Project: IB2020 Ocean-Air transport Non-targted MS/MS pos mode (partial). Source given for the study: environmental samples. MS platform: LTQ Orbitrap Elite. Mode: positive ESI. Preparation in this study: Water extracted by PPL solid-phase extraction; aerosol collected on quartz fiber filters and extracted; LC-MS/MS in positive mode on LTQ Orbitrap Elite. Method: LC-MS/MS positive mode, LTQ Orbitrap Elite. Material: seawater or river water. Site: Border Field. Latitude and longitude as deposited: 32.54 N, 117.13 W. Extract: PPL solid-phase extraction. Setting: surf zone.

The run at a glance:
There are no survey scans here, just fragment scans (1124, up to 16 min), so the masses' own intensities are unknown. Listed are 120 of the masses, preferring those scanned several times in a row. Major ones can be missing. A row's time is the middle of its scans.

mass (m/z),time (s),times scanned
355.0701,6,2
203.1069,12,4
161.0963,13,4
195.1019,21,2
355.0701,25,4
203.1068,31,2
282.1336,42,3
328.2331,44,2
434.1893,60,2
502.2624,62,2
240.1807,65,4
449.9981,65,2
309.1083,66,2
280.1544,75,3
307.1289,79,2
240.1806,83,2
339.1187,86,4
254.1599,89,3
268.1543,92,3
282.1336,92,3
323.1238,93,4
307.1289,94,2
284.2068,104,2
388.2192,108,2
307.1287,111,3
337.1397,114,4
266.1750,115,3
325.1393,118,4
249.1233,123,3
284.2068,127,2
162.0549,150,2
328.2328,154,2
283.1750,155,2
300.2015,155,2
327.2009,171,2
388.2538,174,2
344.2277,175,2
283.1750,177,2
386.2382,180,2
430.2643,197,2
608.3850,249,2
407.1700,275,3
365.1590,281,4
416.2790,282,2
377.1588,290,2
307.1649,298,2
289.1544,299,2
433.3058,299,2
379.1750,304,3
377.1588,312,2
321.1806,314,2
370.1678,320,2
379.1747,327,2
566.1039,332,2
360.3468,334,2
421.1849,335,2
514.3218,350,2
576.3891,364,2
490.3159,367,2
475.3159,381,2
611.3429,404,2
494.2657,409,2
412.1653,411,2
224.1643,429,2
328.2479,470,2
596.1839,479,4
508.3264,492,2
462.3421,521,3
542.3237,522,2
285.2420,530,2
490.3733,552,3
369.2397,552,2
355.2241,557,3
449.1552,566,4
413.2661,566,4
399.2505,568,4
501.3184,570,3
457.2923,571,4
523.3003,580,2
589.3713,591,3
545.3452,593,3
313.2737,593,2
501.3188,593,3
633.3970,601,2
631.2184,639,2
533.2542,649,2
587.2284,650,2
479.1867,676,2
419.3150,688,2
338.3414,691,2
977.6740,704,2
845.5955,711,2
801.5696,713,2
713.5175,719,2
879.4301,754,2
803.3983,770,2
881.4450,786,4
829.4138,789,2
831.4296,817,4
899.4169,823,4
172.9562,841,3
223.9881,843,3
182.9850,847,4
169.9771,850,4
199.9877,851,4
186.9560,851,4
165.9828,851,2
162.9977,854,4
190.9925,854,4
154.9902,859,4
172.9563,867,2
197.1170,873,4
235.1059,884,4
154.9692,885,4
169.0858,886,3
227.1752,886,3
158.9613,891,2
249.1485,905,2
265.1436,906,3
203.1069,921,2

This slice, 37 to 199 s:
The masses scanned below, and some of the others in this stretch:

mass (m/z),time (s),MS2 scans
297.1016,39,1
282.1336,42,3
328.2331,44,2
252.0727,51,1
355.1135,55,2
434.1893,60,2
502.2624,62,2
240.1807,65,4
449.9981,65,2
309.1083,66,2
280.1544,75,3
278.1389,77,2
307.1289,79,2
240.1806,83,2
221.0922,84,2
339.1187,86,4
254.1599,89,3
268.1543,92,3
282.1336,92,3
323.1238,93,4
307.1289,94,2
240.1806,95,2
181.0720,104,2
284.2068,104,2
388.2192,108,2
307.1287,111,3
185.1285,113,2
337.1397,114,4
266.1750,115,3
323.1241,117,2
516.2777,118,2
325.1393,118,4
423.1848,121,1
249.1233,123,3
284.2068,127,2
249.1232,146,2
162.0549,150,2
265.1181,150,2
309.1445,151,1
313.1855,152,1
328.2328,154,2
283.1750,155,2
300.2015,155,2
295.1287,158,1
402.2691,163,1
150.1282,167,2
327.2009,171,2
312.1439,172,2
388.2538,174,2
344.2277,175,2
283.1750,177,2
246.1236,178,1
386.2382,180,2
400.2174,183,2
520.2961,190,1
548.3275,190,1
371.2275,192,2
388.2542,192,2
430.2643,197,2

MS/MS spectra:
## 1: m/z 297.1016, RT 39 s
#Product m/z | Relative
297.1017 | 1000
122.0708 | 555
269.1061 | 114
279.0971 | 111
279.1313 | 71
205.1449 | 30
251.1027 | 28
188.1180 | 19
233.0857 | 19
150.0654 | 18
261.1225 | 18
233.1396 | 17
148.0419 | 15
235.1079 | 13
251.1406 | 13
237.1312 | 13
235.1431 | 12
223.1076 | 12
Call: The ion is C12H17N4O3S+. (p = 0.98). Likely class: Diazines.
Peaks:
- 122.0708: C6H8N3+
- 205.1449: C11H17N4+ (CO3S lost)
- 269.1061: C11H17N4O2S+ (CO lost)
- 297.1017: C12H17N4O3S+ precursor

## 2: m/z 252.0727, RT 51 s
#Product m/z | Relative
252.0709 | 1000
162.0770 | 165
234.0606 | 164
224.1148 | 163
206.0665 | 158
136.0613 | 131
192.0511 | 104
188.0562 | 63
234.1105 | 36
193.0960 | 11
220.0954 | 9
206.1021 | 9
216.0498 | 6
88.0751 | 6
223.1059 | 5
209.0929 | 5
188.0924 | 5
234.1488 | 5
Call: Likely formula C9H9N5O4 ([M+H]+, ion C9H10N5O4+). (p = 0.98). Likely class: Carboxylic acids and derivatives.
Chance of each structure for C9H9N5O4 [M+H]+:
- 0.48 2-(9H-purin-6-ylamino)butanedioic acid, O=C(O)CC(Nc1ncnc2[nH]cnc12)C(=O)O
- 0.03 O=C(O)CC(N=c1ncnc2[nH][nH]cc1-2)C(=O)O (in silico)
- 0.49 other
Peaks:
- 136.0613: C5H6N5+
- 162.0770: C7H8N5+ (C2H2O4 lost)
- 188.0562: C8H6N5O+ (CH2O2 + H2O lost)
- 192.0511: C7H6N5O2+ (C2H4O2 lost)
- 206.0665: C8H8N5O2+ (CH2O2 lost)
- 234.0606: C9H8N5O3+ (H2O lost)
- 252.0709: C9H10N5O4+ precursor

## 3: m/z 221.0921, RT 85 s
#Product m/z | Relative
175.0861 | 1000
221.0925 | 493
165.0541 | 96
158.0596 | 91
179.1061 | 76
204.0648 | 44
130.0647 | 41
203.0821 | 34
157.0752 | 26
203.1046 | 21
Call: The ion is C11H13N2O3+. (p = 1.00).
Peaks:
- 130.0647: C9H8N+ (C2H5NO3 lost)
- 158.0596: C10H8NO+ (CH5NO2 lost)
- 165.0541: C9H9O3+ (C2H4N2 lost)
- 175.0861: C10H11N2O+ (CH2O2 lost)
- 204.0648: C11H10NO3+ (NH3 lost)
- 221.0925: C11H13N2O3+ precursor

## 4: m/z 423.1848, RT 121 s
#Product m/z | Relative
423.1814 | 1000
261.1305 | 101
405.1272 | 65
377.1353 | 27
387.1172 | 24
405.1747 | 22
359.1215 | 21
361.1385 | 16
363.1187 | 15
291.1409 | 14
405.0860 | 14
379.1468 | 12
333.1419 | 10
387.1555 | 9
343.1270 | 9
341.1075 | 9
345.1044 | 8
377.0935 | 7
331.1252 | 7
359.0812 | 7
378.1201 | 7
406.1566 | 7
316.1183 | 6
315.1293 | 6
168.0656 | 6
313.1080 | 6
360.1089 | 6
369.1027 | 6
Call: Mass differences fit C5H8O4 to 291.1409, C6H10O5 to 261.1305.

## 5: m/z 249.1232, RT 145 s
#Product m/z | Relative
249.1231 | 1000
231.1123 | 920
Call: The ion is C13H17N2O3+. (p = 0.96).
Peaks:
- 231.1123: C13H15N2O2+ (H2O lost)
- 249.1231: C13H17N2O3+ precursor

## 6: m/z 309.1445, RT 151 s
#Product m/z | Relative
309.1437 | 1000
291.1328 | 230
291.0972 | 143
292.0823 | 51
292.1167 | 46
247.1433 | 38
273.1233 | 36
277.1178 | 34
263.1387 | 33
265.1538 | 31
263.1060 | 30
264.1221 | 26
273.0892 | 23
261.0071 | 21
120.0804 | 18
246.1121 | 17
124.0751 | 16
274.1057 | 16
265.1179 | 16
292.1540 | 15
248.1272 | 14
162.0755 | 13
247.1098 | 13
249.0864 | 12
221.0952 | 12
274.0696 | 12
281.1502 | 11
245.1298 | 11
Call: The ion is C15H21N2O5+. (p = 1.00).
Peaks:
- 120.0804: C8H10N+
- 124.0751: C7H10NO+
- 162.0755: C6H12NO4+
- 246.1121: C14H16NO3+ (CH5NO2 lost)
- 247.1433: C14H19N2O2+ (CH2O3 lost)
- 248.1272: C14H18NO3+ (CH3NO2 lost)
- 249.0864: C12H13N2O4+ (C3H8O lost)
- 263.1387: C14H19N2O3+ (CH2O2 lost)
- 264.1221: C14H18NO4+ (CH3NO lost)
- 265.1179: C13H17N2O4+ (C2H4O lost)
- 265.1538: C14H21N2O3+ (CO2 lost)
- 274.1057: C15H16NO4+ (H2O + NH3 lost)
- 277.1178: C14H17N2O4+ (CH4O lost)
- 291.1328: C15H19N2O4+ (H2O lost)
- 292.1167: C15H18NO5+ (NH3 lost)
- 309.1437: C15H21N2O5+ precursor

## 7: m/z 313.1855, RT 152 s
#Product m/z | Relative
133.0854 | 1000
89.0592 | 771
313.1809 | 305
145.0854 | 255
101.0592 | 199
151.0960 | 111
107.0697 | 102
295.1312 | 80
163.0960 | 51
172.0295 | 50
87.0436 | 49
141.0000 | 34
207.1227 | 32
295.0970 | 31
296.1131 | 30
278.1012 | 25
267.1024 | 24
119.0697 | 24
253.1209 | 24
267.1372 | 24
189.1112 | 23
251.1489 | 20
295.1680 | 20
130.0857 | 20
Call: Likely formula C13H28O8 ([M+H]+, ion C13H29O8+). (p = 1.00). Likely class: Glycerolipids.
Peaks:
- 87.0436: C4H7O2+
- 89.0592: C4H9O2+
- 101.0592: C5H9O2+
- 107.0697: C4H11O3+
- 133.0854: C6H13O3+
- 145.0854: C7H13O3+
- 151.0960: C6H15O4+
- 163.0960: C7H15O4+
- 313.1809: C13H29O8+ precursor

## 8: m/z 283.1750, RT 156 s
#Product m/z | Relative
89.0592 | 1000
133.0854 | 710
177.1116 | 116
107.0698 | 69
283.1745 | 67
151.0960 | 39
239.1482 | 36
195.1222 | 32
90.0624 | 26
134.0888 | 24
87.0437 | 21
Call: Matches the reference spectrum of Hexaethylene glycol. Formula C12H26O7, ion [M+H]+, structure OCCOCCOCCOCCOCCOCCO.
Peaks:
- 87.0437: C4H7O2+
- 89.0592: C4H9O2+ (*CCOCCO)
- 133.0854: C6H13O3+ (*CCOCCOCCO)
- 151.0960: C6H15O4+ (*OCCOCCOCCO)
- 177.1116: C8H17O4+ (*CCOCCOCCOCCO)
- 195.1222: C8H19O5+ (*OCCOCCOCCOCCO)
- 239.1482: C10H23O6+ (C2H4O lost)
- 283.1745: C12H27O7+ precursor

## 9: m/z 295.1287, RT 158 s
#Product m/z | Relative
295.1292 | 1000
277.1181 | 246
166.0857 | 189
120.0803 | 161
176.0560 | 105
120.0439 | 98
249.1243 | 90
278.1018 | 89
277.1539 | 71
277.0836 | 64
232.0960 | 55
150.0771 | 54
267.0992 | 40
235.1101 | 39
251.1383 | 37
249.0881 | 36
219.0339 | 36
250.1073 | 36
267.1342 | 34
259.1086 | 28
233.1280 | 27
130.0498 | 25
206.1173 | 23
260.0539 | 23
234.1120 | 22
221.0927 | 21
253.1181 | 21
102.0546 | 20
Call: Likely formula C14H18N2O5 ([M+H]+, ion C14H19N2O5+). (p = 0.90). Likely class: Carboxylic acids and derivatives.
Chance of each structure for C14H18N2O5 [M+H]+:
- 0.35 Glutamylphenylalanine, NC(CCC(=O)NC(Cc1ccccc1)C(=O)O)C(=O)O
- 0.10 CC(=O)NC(CO)C(=O)NC(Cc1ccccc1)C(=O)O
- 0.04 CCOC(=O)c1cccc(NC(=O)CCC(N)C(=O)O)c1 (in silico)
- 0.51 other
Peaks:
- 102.0546: C4H8NO2+
- 120.0439: C7H6NO+
- 120.0803: C8H10N+
- 130.0498: C5H8NO3+
- 166.0857: C9H12NO2+
- 206.1173: C12H16NO2+ (C2H3NO3 lost)
- 232.0960: C13H14NO3+ (CH5NO2 lost)
- 233.1280: C13H17N2O2+ (CH2O3 lost)
- 234.1120: C13H16NO3+ (CH3NO2 lost)
- 250.1073: C13H16NO4+ (CH3NO lost)
- 251.1383: C13H19N2O3+ (CO2 lost)
- 253.1181: C12H17N2O4+ (C2H2O lost)
- 277.1181: C14H17N2O4+ (H2O lost)
- 278.1018: C14H16NO5+ (NH3 lost)
- 295.1292: C14H19N2O5+ precursor

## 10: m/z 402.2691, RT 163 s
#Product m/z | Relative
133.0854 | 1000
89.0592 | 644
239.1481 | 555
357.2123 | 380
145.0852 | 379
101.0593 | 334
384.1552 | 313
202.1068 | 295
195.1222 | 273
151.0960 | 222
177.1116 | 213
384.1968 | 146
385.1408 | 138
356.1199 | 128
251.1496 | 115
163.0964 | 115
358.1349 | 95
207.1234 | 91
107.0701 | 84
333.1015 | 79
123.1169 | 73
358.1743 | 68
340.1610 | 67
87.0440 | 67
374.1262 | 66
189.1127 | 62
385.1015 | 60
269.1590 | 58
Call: The ion is C17H40NO9+. (p = 0.90).
Peaks:
- 87.0440: C4H7O2+
- 89.0592: C4H9O2+
- 101.0593: C5H9O2+
- 107.0701: C4H11O3+
- 123.1169: C9H15+
- 133.0854: C6H13O3+
- 145.0852: C7H13O3+
- 151.0960: C6H15O4+
- 163.0964: C7H15O4+
- 177.1116: C8H17O4+
- 195.1222: C8H19O5+
- 202.1068: C9H16NO4+
- 239.1481: C10H23O6+
- 269.1590: C11H25O7+

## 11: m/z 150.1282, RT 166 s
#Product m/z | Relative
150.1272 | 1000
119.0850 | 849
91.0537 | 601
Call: The ion is C10H16N+. (p = 1.00). Likely class: Benzene and substituted derivatives.
Peaks:
- 91.0537: C7H7+ (C3H9N lost)
- 119.0850: C9H11+ (CH5N lost)
- 150.1272: C10H16N+ precursor

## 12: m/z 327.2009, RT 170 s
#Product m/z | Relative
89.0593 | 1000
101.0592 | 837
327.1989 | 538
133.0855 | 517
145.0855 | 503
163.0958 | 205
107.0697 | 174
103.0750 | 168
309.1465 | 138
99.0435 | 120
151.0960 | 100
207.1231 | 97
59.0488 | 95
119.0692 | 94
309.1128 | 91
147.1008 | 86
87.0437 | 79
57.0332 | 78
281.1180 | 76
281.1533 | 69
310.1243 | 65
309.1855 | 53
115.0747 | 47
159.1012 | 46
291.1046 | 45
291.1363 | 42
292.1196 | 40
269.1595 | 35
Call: Likely formula C14H30O8 ([M+H]+, ion C14H31O8+). (p = 0.98).
Peaks:
- 57.0332: C3H5O+
- 59.0488: C3H7O+
- 87.0437: C4H7O2+
- 89.0593: C4H9O2+
- 99.0435: C5H7O2+
- 101.0592: C5H9O2+
- 103.0750: C5H11O2+
- 107.0697: C4H11O3+
- 115.0747: C6H11O2+
- 119.0692: C5H11O3+
- 133.0855: C6H13O3+
- 145.0855: C7H13O3+
- 147.1008: C7H15O3+
- 151.0960: C6H15O4+
- 159.1012: C8H15O3+
- 163.0958: C7H15O4+
- 327.1989: C14H31O8+ precursor

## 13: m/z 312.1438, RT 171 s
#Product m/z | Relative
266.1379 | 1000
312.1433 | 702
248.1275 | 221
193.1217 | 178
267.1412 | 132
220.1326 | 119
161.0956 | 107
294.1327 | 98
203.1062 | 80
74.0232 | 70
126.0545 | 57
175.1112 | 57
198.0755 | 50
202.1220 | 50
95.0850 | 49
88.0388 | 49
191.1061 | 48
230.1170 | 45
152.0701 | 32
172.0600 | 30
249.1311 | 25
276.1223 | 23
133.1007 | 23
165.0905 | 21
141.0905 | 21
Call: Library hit: 3-Pyrrolidineacetic acid, 2-carboxy-4-[(1Z,3E,5R)-5-carboxy-1-methyl-1,3-hexadien-1-yl]-, (2S,3S,4S)-; C15H21NO6; [M+H]+; CC(=CC=CC(C)C(=O)O)C1CNC(C(=O)O)C1CC(=O)O. Isomers are not excluded.
Peaks:
- 74.0232: C2H4NO2+
- 88.0388: C3H6NO2+
- 95.0850: C7H11+
- 126.0545: C6H8NO2+
- 141.0905: C8H13O2+ (*C(C)=CC=CC(C)C(=O)O)
- 152.0701: C8H10NO2+
- 161.0956: C11H13O+
- 172.0600: C7H10NO4+ (*C1CNC(C(=O)O)C1CC(=O)O)
- 175.1112: C12H15O+
- 191.1061: C12H15O2+
- 193.1217: C12H17O2+
- 198.0755: C9H12NO4+
- 202.1220: C13H16NO+
- 203.1062: C13H15O2+
- 220.1326: C13H18NO2+ (C2H4O4 lost)
- 230.1170: C14H16NO2+
- 248.1275: C14H18NO3+ (CH2O2 + H2O lost)
- 266.1379: C14H20NO4+ (CH2O2 lost)
- 294.1327: C15H20NO5+ (H2O lost)
- 312.1433: C15H22NO6+ precursor

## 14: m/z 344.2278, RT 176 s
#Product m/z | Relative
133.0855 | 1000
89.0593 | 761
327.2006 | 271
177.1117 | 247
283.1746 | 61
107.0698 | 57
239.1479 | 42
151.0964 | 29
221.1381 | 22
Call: Appears at about the same time as scan 12, and together they fit one molecule, C14H30O8, as [M+H]+ there and [M+NH4]+ here. Best structure, with high confidence: heptaethylene glycol, OCCOCCOCCOCCOCCOCCOCCO (C14H30O8, [M+NH4]+). (p = 0.96).
Chance of each structure for C14H30O8 [M+NH4]+:
- 0.96 heptaethylene glycol, OCCOCCOCCOCCOCCOCCOCCO
- 0.04 other
Peaks:
- 89.0593: C4H9O2+ (*CCOCCO)
- 107.0698: C4H11O3+ (*OCCOCCO)
- 133.0855: C6H13O3+ (*CCOCCOCCO)
- 177.1117: C8H17O4+ (*CCOCCOCCOCCO)
- 239.1479: C10H23O6+ (*OCCOCCOCCOCCOCCO)
- 283.1746: C12H27O7+ (*OCCOCCOCCOCCOCCOCCO)
- 327.2006: C14H31O8+ (NH3 lost)

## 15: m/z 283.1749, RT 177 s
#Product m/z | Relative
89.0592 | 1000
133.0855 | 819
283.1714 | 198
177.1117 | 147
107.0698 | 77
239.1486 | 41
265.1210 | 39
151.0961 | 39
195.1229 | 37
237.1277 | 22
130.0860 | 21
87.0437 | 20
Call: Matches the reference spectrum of Hexaethylene glycol. Formula C12H26O7, ion [M+H]+, structure OCCOCCOCCOCCOCCOCCO.
Peaks:
- 87.0437: C4H7O2+
- 89.0592: C4H9O2+ (*CCOCCO)
- 133.0855: C6H13O3+ (*CCOCCOCCO)
- 151.0961: C6H15O4+ (*OCCOCCOCCO)
- 177.1117: C8H17O4+ (*CCOCCOCCOCCO)
- 195.1229: C8H19O5+ (*OCCOCCOCCOCCO)
- 239.1486: C10H23O6+ (C2H4O lost)
- 283.1714: C12H27O7+ precursor

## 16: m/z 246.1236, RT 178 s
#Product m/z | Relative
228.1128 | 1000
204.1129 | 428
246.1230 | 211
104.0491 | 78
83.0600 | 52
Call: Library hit: 4-Acetamidoantipyrine; C13H15N3O2; [M+H]+; CC(=O)Nc1c(C)n(C)n(-c2ccccc2)c1=O. No standard was run, so an isomer is possible.
Peaks:
- 83.0600: C4H7N2+
- 104.0491: C7H6N+
- 204.1129: C11H14N3O+ (C2H2O lost)
- 228.1128: C13H14N3O+ (H2O lost)
- 246.1230: C13H16N3O2+ precursor

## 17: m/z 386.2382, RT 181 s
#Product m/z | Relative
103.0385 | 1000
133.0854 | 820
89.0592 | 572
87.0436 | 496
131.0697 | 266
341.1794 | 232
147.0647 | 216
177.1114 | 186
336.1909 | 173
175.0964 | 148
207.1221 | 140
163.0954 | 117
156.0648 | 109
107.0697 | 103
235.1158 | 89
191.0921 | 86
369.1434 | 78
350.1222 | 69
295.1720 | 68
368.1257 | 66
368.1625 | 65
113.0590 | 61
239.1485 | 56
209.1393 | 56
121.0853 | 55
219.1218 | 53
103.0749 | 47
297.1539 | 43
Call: Likely formula C16H32O9 ([M+NH4]+, ion C16H36NO9+). (p = 0.95).
Chance of each structure for C16H32O9 [M+NH4]+:
- 0.14 CCOC(=O)COCCOCCOCCOCCOCCOCCO
- 0.86 other
Peaks:
- 87.0436: C4H7O2+
- 89.0592: C4H9O2+
- 103.0385: C4H7O3+
- 103.0749: C5H11O2+
- 107.0697: C4H11O3+
- 113.0590: C6H9O2+
- 121.0853: C5H13O3+
- 131.0697: C6H11O3+
- 133.0854: C6H13O3+
- 147.0647: C6H11O4+
- 156.0648: C7H10NO3+
- 163.0954: C7H15O4+
- 175.0964: C8H15O4+
- 177.1114: C8H17O4+
- 207.1221: C9H19O5+
- 239.1485: C10H23O6+
- 297.1539: C12H25O8+ (C4H11NO lost)
- 341.1794: C14H29O9+ (C2H7N lost)

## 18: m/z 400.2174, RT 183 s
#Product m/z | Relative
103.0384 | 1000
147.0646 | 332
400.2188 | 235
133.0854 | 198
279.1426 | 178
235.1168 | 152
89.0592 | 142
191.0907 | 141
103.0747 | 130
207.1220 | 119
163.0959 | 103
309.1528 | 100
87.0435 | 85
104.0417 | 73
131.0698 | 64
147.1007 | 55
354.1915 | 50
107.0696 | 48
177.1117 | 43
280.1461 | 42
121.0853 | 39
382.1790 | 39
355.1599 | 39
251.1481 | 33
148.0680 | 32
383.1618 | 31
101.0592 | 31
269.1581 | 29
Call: Likely formula C16H30O10 ([M+NH4]+, ion C16H34NO10+). (p = 0.92).
Chance of each structure for C16H30O10 [M+NH4]+:
- 0.14 COC(=O)CCOCCOCCOCCOCCOCCOCC(=O)O
- 0.11 CCOC(=O)COCCOCCOCCOCCOCCOCC(=O)O (in silico)
- 0.75 other
Peaks:
- 87.0435: C4H7O2+
- 89.0592: C4H9O2+
- 103.0384: C4H7O3+
- 103.0747: C5H11O2+
- 107.0696: C4H11O3+
- 131.0698: C6H11O3+
- 133.0854: C6H13O3+
- 147.0646: C6H11O4+
- 147.1007: C7H15O3+
- 163.0959: C7H15O4+
- 177.1117: C8H17O4+
- 191.0907: C8H15O5+
- 207.1220: C9H19O5+
- 235.1168: C10H19O6+
- 279.1426: C12H23O7+
- 309.1528: C13H25O8+ (C3H9NO2 lost)
- 400.2188: C16H34NO10+ precursor

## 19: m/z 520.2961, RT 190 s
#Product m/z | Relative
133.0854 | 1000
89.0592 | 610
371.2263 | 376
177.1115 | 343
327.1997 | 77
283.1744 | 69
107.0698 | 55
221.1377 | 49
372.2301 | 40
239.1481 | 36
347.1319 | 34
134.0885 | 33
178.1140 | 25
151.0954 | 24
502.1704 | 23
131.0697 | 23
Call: Likely formula C21H42O13 ([M+NH4]+, ion C21H46NO13+). (p = 0.92). Likely class: Organooxygen compounds.
Chance of each structure for C21H42O13 [M+NH4]+:
- 0.10 OCCOCCOCCOCCOCCOCCOCCOCCOC1OCC(O)C(O)C1O (in silico)
- 0.05 OCCOCCOCCOCCOCCOCCOCCOCCOC1OC(CO)C(O)C1O (in silico)
- 0.85 other
Peaks:
- 89.0592: C4H9O2+
- 107.0698: C4H11O3+
- 133.0854: C6H13O3+
- 177.1115: C8H17O4+
- 221.1377: C10H21O5+
- 283.1744: C12H27O7+
- 327.1997: C14H31O8+
- 371.2263: C16H35O9+

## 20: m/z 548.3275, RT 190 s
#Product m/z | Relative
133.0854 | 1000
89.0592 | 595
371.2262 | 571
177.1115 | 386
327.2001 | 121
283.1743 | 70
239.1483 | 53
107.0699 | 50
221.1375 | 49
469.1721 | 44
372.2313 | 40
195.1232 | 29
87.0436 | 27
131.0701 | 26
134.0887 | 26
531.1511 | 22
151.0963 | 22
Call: Likely formula C23H46O13 ([M+NH4]+, ion C23H50NO13+). (p = 0.92).
Chance of each structure for C23H46O13 [M+NH4]+:
- 0.20 O=C(O)CCOCCOCCOCCOCCOCCOCCOCCOCCOCCOCCO
- 0.12 COC(=O)COCCOCCOCCOCCOCCOCCOCCOCCOCCOCCO
- 0.11 O=COCCOCCOCCOCCOCCOCCOCCOCCOCCOCCOCCO (in silico)
- 0.57 other
Peaks:
- 89.0592: C4H9O2+
- 107.0699: C4H11O3+
- 133.0854: C6H13O3+
- 177.1115: C8H17O4+
- 221.1375: C10H21O5+
- 239.1483: C10H23O6+
- 283.1743: C12H27O7+
- 327.2001: C14H31O8+
- 371.2262: C16H35O9+

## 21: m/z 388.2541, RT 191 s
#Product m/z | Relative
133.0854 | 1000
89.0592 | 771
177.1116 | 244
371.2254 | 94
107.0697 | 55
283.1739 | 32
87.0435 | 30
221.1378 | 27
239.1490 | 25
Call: [M+NH4]+ of C16H34O9, probably Octaethylene glycol, OCCOCCOCCOCCOCCOCCOCCOCCO. (p = 0.90). Likely class: Organooxygen compounds.
Chance of each structure for C16H34O9 [M+NH4]+:
- 0.90 Octaethylene glycol, OCCOCCOCCOCCOCCOCCOCCOCCO
- 0.10 other
Peaks:
- 89.0592: C4H9O2+ (*CCOCCO)
- 107.0697: C4H11O3+ (*OCCOCCO)
- 133.0854: C6H13O3+ (*CCOCCOCCO)
- 177.1116: C8H17O4+ (*CCOCCOCCOCCO)
- 371.2254: C16H35O9+ (NH3 lost)

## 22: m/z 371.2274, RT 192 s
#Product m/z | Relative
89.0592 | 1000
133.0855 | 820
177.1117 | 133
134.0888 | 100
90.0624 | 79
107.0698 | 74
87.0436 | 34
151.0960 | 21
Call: Comes out with scan 21, and the two masses fit one molecule, C16H34O9, as [M+NH4]+ there and [M+H]+ here. The ion is then C16H35O9+.
Peaks:
- 89.0592: C4H9O2+
- 107.0698: C4H11O3+
- 133.0855: C6H13O3+
- 177.1117: C8H17O4+

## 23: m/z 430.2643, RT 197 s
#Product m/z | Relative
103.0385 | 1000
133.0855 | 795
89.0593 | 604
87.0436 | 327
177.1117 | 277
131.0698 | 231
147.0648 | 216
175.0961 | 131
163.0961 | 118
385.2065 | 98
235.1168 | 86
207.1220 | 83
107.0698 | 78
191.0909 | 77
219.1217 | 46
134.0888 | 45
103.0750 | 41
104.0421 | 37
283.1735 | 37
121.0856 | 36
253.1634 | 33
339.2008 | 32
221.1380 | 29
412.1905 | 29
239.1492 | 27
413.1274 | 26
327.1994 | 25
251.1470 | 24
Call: Likely formula C18H36O10 ([M+NH4]+, ion C18H40NO10+). (p = 0.93).
Chance of each structure for C18H36O10 [M+NH4]+:
- 0.35 CCOC(=O)COCCOCCOCCOCCOCCOCCOCCO
- 0.13 COC(=O)CCOCCOCCOCCOCCOCCOCCOCCO
- 0.52 other
Peaks:
- 87.0436: C4H7O2+
- 89.0593: C4H9O2+
- 103.0385: C4H7O3+
- 103.0750: C5H11O2+
- 107.0698: C4H11O3+
- 131.0698: C6H11O3+
- 133.0855: C6H13O3+
- 147.0648: C6H11O4+
- 163.0961: C7H15O4+
- 175.0961: C8H15O4+
- 177.1117: C8H17O4+
- 191.0909: C8H15O5+
- 207.1220: C9H19O5+
- 219.1217: C10H19O5+
- 235.1168: C10H19O6+
- 385.2065: C16H33O10+ (C2H7N lost)

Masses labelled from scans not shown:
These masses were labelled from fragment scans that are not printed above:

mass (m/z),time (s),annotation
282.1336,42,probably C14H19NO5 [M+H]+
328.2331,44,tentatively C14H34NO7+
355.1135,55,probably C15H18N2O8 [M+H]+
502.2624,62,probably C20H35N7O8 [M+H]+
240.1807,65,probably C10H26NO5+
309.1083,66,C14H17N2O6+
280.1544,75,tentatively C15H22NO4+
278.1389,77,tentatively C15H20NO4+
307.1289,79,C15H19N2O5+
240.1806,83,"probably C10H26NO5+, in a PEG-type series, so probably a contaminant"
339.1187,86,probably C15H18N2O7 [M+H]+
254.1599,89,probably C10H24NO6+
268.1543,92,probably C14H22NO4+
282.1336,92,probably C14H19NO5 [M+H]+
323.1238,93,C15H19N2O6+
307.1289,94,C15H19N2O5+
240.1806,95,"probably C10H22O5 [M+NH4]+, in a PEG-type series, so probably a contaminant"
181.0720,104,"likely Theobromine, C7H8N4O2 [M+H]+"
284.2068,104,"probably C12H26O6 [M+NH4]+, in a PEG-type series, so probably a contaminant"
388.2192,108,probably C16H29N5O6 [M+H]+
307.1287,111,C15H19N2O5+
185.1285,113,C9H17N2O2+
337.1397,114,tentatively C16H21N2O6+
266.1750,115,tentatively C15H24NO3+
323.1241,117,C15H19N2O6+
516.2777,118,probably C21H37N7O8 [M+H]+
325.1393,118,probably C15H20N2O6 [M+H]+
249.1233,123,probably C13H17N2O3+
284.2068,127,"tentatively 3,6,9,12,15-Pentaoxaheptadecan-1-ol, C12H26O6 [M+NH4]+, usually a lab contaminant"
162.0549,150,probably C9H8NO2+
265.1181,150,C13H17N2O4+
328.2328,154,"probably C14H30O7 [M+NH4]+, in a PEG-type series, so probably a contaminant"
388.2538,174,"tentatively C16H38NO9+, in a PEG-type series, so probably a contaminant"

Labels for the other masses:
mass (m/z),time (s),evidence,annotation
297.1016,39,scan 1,C12H17N4O3S+
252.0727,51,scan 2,probably C9H9N5O4 [M+H]+
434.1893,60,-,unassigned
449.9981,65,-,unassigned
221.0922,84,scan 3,C11H13N2O3+
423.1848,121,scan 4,unassigned
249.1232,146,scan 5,C13H17N2O3+
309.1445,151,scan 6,C15H21N2O5+
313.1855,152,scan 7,probably C13H28O8 [M+H]+
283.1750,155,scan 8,"putatively Hexaethylene glycol, C12H26O7 [M+H]+, usually a lab contaminant"
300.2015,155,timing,"probably [M+NH4]+ of the molecule that gives 283.1750 (putatively Hexaethylene glycol), usually a lab contaminant"
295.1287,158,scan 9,probably C14H18N2O5 [M+H]+
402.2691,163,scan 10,C17H40NO9+
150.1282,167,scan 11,C10H16N+
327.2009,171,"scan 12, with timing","probably [M+H]+ of the molecule that gives 344.2277 (heptaethylene glycol), usually a lab contaminant"
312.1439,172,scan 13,"putatively 3-Pyrrolidineacetic acid, 2-carboxy-4-[(1Z,3E,5R)-5-carboxy-1-methyl-1,3-hexadien-1-yl]-, (2S,3S,4S)-, C15H21NO6 [M+H]+"
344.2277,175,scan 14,"heptaethylene glycol, C14H30O8 [M+NH4]+, usually a lab contaminant"
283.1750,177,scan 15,"putatively Hexaethylene glycol, C12H26O7 [M+H]+, usually a lab contaminant"
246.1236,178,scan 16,"putatively 4-Acetamidoantipyrine, C13H15N3O2 [M+H]+"
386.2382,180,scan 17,"probably C16H32O9 [M+NH4]+, in a PEG-type series, so probably a contaminant"
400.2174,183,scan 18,probably C16H30O10 [M+NH4]+
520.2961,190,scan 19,probably C21H42O13 [M+NH4]+
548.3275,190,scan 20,probably C23H46O13 [M+NH4]+
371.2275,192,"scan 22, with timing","probably [M+H]+ of the molecule that gives 388.2542 (likely Octaethylene glycol), usually a lab contaminant"
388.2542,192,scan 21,"likely Octaethylene glycol, C16H34O9 [M+NH4]+, usually a lab contaminant"
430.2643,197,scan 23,"probably C18H36O10 [M+NH4]+, in a PEG-type series, so probably a contaminant"

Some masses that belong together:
- At 155 s, 2 masses probably come from one molecule, putatively Hexaethylene glycol (C12H26O7), usually a lab contaminant: 283.1750 [M+H]+ and 300.2015 [M+NH4]+.
- At 175 s, 2 masses probably come from one molecule, heptaethylene glycol (C14H30O8), usually a lab contaminant: 344.2277 [M+NH4]+ and 327.2009 [M+H]+.
- At 192 s, 2 masses probably come from one molecule, likely Octaethylene glycol (C16H34O9), usually a lab contaminant: 388.2542 [M+NH4]+ and 371.2275 [M+H]+.